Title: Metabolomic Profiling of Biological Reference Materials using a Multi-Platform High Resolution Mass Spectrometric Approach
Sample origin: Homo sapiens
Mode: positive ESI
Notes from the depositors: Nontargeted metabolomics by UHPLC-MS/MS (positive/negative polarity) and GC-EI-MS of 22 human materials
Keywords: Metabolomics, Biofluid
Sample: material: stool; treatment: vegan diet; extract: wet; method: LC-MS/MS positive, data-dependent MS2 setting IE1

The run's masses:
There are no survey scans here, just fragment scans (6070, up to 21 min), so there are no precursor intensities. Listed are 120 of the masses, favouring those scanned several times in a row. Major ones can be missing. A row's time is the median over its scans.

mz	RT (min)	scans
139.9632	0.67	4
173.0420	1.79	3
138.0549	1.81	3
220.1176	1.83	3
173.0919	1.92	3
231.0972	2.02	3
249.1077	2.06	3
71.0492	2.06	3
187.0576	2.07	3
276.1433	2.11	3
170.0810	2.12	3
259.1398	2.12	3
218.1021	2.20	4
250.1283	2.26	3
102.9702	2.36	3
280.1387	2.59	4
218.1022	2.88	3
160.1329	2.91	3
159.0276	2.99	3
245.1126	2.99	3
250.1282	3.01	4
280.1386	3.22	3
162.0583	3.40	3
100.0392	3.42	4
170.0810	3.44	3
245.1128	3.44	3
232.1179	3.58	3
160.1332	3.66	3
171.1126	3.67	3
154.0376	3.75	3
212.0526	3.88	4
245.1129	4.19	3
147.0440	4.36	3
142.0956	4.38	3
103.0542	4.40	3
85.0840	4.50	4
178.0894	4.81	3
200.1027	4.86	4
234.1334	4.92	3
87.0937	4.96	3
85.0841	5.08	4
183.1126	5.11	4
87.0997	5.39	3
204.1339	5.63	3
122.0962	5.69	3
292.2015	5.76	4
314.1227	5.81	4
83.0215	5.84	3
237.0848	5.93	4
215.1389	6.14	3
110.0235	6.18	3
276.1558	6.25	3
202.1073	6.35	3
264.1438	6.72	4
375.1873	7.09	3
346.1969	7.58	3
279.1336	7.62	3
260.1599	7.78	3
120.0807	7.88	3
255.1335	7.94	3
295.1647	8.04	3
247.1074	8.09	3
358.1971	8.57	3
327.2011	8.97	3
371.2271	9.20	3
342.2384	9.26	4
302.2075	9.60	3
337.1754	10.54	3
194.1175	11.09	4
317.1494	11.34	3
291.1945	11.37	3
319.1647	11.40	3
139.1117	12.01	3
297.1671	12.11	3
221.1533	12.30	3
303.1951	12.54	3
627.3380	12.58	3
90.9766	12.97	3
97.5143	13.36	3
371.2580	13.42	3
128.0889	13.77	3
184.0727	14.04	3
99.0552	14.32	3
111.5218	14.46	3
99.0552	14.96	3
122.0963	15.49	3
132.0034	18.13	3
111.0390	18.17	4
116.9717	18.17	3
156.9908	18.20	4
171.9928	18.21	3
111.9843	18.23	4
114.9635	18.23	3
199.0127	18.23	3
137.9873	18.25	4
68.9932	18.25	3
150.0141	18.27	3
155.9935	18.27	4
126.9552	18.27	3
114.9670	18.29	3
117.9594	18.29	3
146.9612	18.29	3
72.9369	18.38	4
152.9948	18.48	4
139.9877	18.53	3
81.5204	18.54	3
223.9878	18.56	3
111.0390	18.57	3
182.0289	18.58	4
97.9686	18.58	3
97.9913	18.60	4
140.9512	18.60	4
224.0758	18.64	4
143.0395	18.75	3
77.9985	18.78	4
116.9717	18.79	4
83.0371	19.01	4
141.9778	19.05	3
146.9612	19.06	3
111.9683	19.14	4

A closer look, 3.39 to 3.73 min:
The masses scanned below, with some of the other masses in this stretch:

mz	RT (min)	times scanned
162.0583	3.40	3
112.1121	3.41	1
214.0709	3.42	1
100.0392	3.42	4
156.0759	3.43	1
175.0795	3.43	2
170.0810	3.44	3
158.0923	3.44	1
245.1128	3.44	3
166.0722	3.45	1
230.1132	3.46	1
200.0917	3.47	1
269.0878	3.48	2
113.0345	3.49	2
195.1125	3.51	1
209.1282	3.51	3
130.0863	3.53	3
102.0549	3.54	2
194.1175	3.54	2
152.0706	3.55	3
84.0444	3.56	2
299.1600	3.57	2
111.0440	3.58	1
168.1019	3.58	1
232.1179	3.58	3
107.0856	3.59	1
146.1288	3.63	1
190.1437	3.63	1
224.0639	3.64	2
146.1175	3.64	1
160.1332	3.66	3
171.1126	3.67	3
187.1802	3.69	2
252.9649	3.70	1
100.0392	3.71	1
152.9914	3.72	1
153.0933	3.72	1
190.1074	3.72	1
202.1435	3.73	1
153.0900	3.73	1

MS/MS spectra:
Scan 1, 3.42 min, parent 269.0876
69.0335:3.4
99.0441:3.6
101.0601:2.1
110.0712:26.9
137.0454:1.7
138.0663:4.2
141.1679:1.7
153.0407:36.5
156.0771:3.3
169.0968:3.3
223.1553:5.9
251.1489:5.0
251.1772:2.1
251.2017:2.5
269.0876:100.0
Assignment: Ion C10H13N4O5+, likely [M+H]+ of C10H12N4O5; structure open. Confidence 0.85.
Fragment ions:
m/z 69.0335 C4H5O+
m/z 99.0441 C5H7O2+ (loss of C5H6N4O3)
m/z 101.0601 C5H9O2+ (loss of C5H4N4O3)
m/z 110.0712 C5H8N3+ (loss of C5H5NO5)
m/z 137.0454 C5H5N4O+ (loss of C5H8O4)
m/z 138.0663 C6H8N3O+ (loss of C4H5NO4)
m/z 153.0407 C5H5N4O2+ (loss of C5H8O3)
m/z 156.0771 C6H10N3O2+ (loss of C4H3NO3)
m/z 169.0968 C8H13N2O2+ (loss of C2N2O3)
m/z 269.0876 C10H13N4O5+ (precursor)

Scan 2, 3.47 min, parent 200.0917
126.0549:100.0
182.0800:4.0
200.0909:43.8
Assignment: Ion C9H14NO4+, likely [M+H]+ of C9H13NO4; structure open. Confidence 0.71.
Fragment ions:
m/z 126.0549 C6H8NO2+ (loss of C3H6O2)
m/z 200.0909 C9H14NO4+ (precursor)

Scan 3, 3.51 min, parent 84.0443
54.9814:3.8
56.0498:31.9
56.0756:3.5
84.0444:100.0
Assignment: Ion C4H6NO+, likely [M+H]+ of C4H5NO; structure open. Confidence 0.92.
Structure candidates for C4H5NO [M+H]+, most likely first:
3-methylideneazetidin-2-one, C=C1CNC1=O: 0.08
allyl isocyanate, C=CCN=C=O: 0.04
3-ethenylaziridin-2-one, C=CC1NC1=O: 0.03
something else: 0.85
Fragment ions:
m/z 56.0498 C3H6N+ (loss of CO)
m/z 84.0444 C4H6NO+ (precursor)

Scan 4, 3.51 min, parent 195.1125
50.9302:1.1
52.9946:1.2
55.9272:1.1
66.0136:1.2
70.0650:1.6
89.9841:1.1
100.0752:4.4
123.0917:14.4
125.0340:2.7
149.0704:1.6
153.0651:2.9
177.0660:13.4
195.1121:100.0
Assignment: Ion formula C10H15N2O2+; adduct and structure open. Confidence 0.99.
Fragment ions:
m/z 70.0650 C4H8N+ (loss of C6H7NO2)
m/z 100.0752 C5H10NO+ (loss of C5H5NO)
m/z 123.0917 C7H11N2+ (loss of C3H4O2)
m/z 125.0340 C5H5N2O2+ (loss of C5H10)
m/z 149.0704 C8H9N2O+ (loss of C2H6O)
m/z 153.0651 C7H9N2O2+ (loss of C3H6)
m/z 195.1121 C10H15N2O2+ (precursor)

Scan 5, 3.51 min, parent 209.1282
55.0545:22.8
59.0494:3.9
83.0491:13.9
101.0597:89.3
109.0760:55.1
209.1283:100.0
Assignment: Tentative composition C11H17N2O2+. Confidence 0.82.
Fragment ions:
m/z 55.0545 C4H7+ (loss of C7H10N2O2)
m/z 59.0494 C3H7O+ (loss of C8H10N2O)
m/z 83.0491 C5H7O+ (loss of C6H10N2O)
m/z 101.0597 C5H9O2+ (loss of C6H8N2)
m/z 109.0760 C6H9N2+ (loss of C5H8O2)
m/z 209.1283 C11H17N2O2+ (precursor)

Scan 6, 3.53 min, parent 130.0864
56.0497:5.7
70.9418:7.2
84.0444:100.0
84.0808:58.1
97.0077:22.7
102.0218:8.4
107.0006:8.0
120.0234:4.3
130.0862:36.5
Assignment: Ion formula C6H12NO2+; adduct and structure open. Confidence 1.00. Class: Carboxylic acids and derivatives.
Fragment ions:
m/z 56.0497 C3H6N+ (loss of C3H6O2)
m/z 84.0444 C4H6NO+ (loss of C2H6O)
m/z 84.0808 C5H10N+ (loss of CH2O2)
m/z 130.0862 C6H12NO2+ (precursor)

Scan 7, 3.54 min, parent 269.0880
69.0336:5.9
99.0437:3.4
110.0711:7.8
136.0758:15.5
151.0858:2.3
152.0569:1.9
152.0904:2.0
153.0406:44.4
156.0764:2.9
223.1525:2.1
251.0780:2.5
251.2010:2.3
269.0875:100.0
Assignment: Ion C10H13N4O5+, likely [M+H]+ of C10H12N4O5; structure open. Confidence 0.95.
Structure candidates, most likely first:
Ribitylaminouracils 17, OCC(O)C(O)C(O)Cn1cnc2c(O)nc(O)nc21 as [M+H-H2O]+: 0.08
O=c1[nH]c(=O)c2ncn(C3CC(O)C(CO)O3)c2[nH]1 as [M+H]+: 0.05
Oxetanocin X, OCC1OC(n2cnc3c(O)nc(O)nc32)C1CO as [M+H]+: 0.05
xanthosine, O=c1nc(O)c2c(ncn2C2CC(O)C(CO)O2)[nH]1 as [M+H]+: 0.05
O=c1[nH]c(=O)n(C2CC(O)C(CO)O2)c2nc[nH]c12 as [M+H]+: 0.04
something else: 0.73
Fragment ions:
m/z 69.0336 C4H5O+
m/z 99.0437 C5H7O2+ (loss of C5H6N4O3)
m/z 110.0711 C5H8N3+ (loss of C5H5NO5)
m/z 136.0758 C8H10NO+ (loss of C2H3N3O4)
m/z 151.0858 C8H11N2O+ (loss of C2H2N2O4)
m/z 153.0406 C5H5N4O2+ (loss of C5H8O3)
m/z 156.0764 C6H10N3O2+ (loss of C4H3NO3)
m/z 251.0780 C10H11N4O4+ (loss of H2O)
m/z 269.0875 C10H13N4O5+ (precursor)

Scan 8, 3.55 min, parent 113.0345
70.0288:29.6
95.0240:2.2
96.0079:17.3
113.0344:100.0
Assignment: Ion C4H5N2O2+, likely [M+H]+ of C4H4N2O2; structure open. Confidence 1.00. Class: Diazines.
Structure candidates for C4H4N2O2 [M+H]+, most likely first:
Uracil, O=c1cc[nH]c(=O)[nH]1: 0.39
something else: 0.61
Fragment ions:
m/z 70.0288 C3H4NO+ (loss of HNCO)
m/z 95.0240 C4H3N2O+ (loss of H2O)
m/z 96.0079 C4H2NO2+ (loss of NH3)
m/z 113.0344 C4H5N2O2+ (precursor)

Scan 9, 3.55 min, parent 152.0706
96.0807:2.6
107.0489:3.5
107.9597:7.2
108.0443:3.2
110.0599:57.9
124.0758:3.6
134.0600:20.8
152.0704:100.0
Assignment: Ion formula C8H10NO2+; adduct and structure open. Confidence 1.00.
Fragment ions:
m/z 96.0807 C6H10N+ (loss of C2O2)
m/z 107.0489 C7H7O+ (loss of CH3NO)
m/z 108.0443 C6H6NO+ (loss of C2H4O)
m/z 110.0599 C6H8NO+ (loss of C2H2O)
m/z 124.0758 C7H10NO+ (loss of CO)
m/z 134.0600 C8H8NO+ (loss of H2O)
m/z 152.0704 C8H10NO2+ (precursor)

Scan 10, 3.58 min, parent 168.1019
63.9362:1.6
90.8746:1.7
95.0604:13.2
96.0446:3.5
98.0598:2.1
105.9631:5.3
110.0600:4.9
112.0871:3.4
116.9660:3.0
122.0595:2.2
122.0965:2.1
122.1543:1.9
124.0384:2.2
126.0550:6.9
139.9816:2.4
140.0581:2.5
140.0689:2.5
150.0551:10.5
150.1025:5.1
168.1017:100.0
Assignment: Ion formula C9H14NO2+; adduct and structure open. May be an in-source fragment.

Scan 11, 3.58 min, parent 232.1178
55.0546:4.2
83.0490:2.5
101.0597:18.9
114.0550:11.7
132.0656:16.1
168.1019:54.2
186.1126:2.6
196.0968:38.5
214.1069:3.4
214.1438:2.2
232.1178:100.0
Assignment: Ion C10H18NO5+, likely [M+H]+ of C10H17NO5; structure open. Confidence 0.99.
Structure candidates for C10H17NO5 [M+H]+, most likely first:
O=C(O)CCCCN1CC(O)CC1C(=O)O (in silico): 0.17
O=C(O)CCCCN1CC(=O)C(O)C1CO: 0.04
something else: 0.79
Fragment ions:
m/z 55.0546 C4H7+ (loss of C6H11NO5)
m/z 83.0490 C5H7O+ (loss of C5H11NO4)
m/z 101.0597 C5H9O2+ (loss of C5H9NO3)
m/z 114.0550 C5H8NO2+ (loss of C5H10O3)
m/z 132.0656 C5H10NO3+ (loss of C5H8O2)
m/z 168.1019 C9H14NO2+ (loss of CH2O2 + H2O)
m/z 186.1126 C9H16NO3+ (loss of CH2O2)
m/z 196.0968 C10H14NO3+ (loss of 2 H2O)
m/z 214.1069 C10H16NO4+ (loss of H2O)
m/z 232.1178 C10H18NO5+ (precursor)

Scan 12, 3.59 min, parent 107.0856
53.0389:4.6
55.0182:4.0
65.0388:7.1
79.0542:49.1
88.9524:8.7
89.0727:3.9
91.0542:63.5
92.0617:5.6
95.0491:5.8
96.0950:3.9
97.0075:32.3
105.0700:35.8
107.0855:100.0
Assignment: Ion formula C8H11+; adduct and structure open. Confidence 1.00.
Fragment ions:
m/z 53.0389 C4H5+ (loss of C4H6)
m/z 65.0388 C5H5+ (loss of C3H6)
m/z 79.0542 C6H7+ (loss of C2H4)
m/z 91.0542 C7H7+ (loss of CH4)
m/z 107.0855 C8H11+ (precursor)

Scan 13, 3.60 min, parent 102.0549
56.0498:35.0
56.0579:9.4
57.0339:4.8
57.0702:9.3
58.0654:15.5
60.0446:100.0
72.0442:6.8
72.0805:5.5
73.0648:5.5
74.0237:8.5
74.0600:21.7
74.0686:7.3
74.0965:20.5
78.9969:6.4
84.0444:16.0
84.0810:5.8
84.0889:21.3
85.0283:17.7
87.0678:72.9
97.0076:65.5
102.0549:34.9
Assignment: Ion formula C4H8NO2+; adduct and structure open. Confidence 1.00.
Fragment ions:
m/z 56.0498 C3H6N+ (loss of CH2O2)
m/z 57.0339 C3H5O+ (loss of CH3NO)
m/z 58.0654 C3H8N+ (loss of CO2)
m/z 60.0446 C2H6NO+ (loss of C2H2O)
m/z 72.0442 C3H6NO+ (loss of CH2O)
m/z 74.0237 C2H4NO2+ (loss of C2H4)
m/z 74.0600 C3H8NO+ (loss of CO)
m/z 84.0444 C4H6NO+ (loss of H2O)
m/z 85.0283 C4H5O2+ (loss of NH3)
m/z 102.0549 C4H8NO2+ (precursor)

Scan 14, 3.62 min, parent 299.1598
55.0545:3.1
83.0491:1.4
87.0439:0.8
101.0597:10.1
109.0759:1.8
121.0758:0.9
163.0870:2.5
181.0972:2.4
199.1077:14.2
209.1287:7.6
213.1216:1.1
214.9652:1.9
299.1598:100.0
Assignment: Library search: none. Ranked ion formulas (unconfirmed): C14H23N2O5+ 0.89. Top candidate: [M+H]+ of C14H22N2O5. If C14H23N2O5+: assigned ions: 209.1287 C11H17N2O2+, 199.1077 C9H15N2O3+, 181.0972 C9H13N2O2+, 163.0870 C9H11N2O+, 121.0758 C7H9N2+, 109.0759 C6H9N2+, 101.0597 C5H9O2+, 87.0439 C4H7O2+, 83.0491 C5H7O+, 55.0545 C4H7+.

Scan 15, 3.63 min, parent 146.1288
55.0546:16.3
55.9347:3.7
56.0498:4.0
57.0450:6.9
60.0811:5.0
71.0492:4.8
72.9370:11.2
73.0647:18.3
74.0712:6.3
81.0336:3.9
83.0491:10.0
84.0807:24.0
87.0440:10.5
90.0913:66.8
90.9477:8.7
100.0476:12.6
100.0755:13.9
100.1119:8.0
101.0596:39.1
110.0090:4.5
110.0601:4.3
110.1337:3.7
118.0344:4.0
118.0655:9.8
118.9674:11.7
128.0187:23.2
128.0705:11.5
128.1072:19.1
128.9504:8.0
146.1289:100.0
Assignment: Ion C6H16N3O+, likely [M+H]+ of C6H15N3O; structure open.

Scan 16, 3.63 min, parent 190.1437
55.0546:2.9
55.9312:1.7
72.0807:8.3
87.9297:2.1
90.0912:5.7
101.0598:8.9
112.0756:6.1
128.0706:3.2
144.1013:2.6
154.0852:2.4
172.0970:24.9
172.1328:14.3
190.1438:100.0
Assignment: Ion C9H20NO3+, likely [M+H]+ of C9H19NO3; structure open. Confidence 0.71.
Fragment ions:
m/z 55.0546 C4H7+ (loss of C5H13NO3)
m/z 72.0807 C4H10N+ (loss of C5H10O3)
m/z 90.0912 C4H12NO+ (loss of C5H8O2)
m/z 101.0598 C5H9O2+ (loss of C4H11NO)
m/z 112.0756 C6H10NO+
m/z 128.0706 C6H10NO2+
m/z 144.1013 C7H14NO2+ (loss of C2H6O)
m/z 172.1328 C9H18NO2+ (loss of H2O)
m/z 190.1438 C9H20NO3+ (precursor)

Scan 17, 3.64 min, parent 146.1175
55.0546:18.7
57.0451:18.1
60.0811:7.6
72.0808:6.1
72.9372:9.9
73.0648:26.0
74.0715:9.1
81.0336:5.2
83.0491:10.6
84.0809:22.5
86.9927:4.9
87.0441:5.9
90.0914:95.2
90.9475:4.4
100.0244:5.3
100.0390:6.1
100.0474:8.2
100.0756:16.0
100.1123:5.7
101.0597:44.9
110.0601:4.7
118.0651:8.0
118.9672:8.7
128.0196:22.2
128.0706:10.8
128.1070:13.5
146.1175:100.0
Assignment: Ion formula C7H16NO2+; adduct and structure open. Confidence 0.99.
Fragment ions:
m/z 55.0546 C4H7+ (loss of C3H9NO2)
m/z 60.0811 C3H10N+ (loss of C4H6O2)
m/z 72.0808 C4H10N+ (loss of C3H6O2)
m/z 73.0648 C4H9O+ (loss of C3H7NO)
m/z 83.0491 C5H7O+
m/z 84.0809 C5H10N+ (loss of C2H6O2)
m/z 87.0441 C4H7O2+ (loss of C3H9N)
m/z 90.0914 C4H12NO+ (loss of C3H4O)
m/z 100.0756 C5H10NO+ (loss of C2H6O)
m/z 100.1123 C6H14N+ (loss of CH2O2)
m/z 101.0597 C5H9O2+ (loss of C2H7N)
m/z 128.1070 C7H14NO+ (loss of H2O)
m/z 146.1175 C7H16NO2+ (precursor)

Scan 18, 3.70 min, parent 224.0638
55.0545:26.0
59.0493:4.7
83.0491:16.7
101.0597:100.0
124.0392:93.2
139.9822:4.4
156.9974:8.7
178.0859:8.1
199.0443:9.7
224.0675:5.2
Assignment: Tentative composition C7H11N3NaO4+. This ion alone may not settle the call. Confidence 0.72.
Fragment ions:
m/z 55.0545 C4H7+ (loss of C3H4N3NaO4)
m/z 59.0493 C3H7O+ (loss of C4H4N3NaO3)
m/z 83.0491 C5H7O+ (loss of C2H4N3NaO3)
m/z 101.0597 C5H9O2+ (loss of C2H2N3NaO2)
m/z 124.0392 C6H6NO2+ (loss of CH5N2NaO2)

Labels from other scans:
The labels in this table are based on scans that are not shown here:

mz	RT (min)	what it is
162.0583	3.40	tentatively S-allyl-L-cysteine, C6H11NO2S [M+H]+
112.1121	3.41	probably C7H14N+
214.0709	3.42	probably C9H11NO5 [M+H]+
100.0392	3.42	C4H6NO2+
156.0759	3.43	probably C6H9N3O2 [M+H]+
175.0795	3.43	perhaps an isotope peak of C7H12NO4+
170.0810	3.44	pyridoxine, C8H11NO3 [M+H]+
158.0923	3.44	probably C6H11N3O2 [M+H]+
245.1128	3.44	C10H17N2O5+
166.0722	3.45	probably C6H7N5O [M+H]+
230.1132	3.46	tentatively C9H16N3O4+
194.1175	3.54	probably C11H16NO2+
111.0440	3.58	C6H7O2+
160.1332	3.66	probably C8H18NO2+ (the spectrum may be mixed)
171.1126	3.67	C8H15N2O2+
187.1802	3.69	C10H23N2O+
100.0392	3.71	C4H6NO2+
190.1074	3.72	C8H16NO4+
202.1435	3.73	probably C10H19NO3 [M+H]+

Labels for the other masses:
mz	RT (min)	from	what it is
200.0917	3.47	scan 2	probably C9H13NO4 [M+H]+
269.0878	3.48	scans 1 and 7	probably C10H12N4O5 [M+H]+
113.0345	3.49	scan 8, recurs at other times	probably C4H4N2O2 [M+H]+ (perhaps background, or a peak's tail)
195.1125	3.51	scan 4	C10H15N2O2+
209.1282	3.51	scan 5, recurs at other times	tentatively C11H17N2O2+ (perhaps background, or a peak's tail)
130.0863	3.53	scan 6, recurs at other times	C6H12NO2+ (perhaps background, or a peak's tail)
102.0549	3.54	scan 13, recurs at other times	C4H8NO2+ (perhaps background, or a peak's tail)
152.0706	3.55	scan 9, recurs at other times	C8H10NO2+ (perhaps background, or a peak's tail)
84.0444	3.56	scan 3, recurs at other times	probably C4H5NO [M+H]+ (perhaps background, or a peak's tail)
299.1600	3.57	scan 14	unknown
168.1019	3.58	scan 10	probably C9H14NO2+
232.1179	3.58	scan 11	probably C10H17NO5 [M+H]+
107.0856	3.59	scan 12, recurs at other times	C8H11+ (perhaps background, or a peak's tail)
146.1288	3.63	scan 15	probably C6H15N3O [M+H]+
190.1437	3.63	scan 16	probably C9H19NO3 [M+H]+
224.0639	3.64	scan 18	tentatively C7H11N3NaO4+
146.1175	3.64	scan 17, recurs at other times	C7H16NO2+ (perhaps background, or a peak's tail)
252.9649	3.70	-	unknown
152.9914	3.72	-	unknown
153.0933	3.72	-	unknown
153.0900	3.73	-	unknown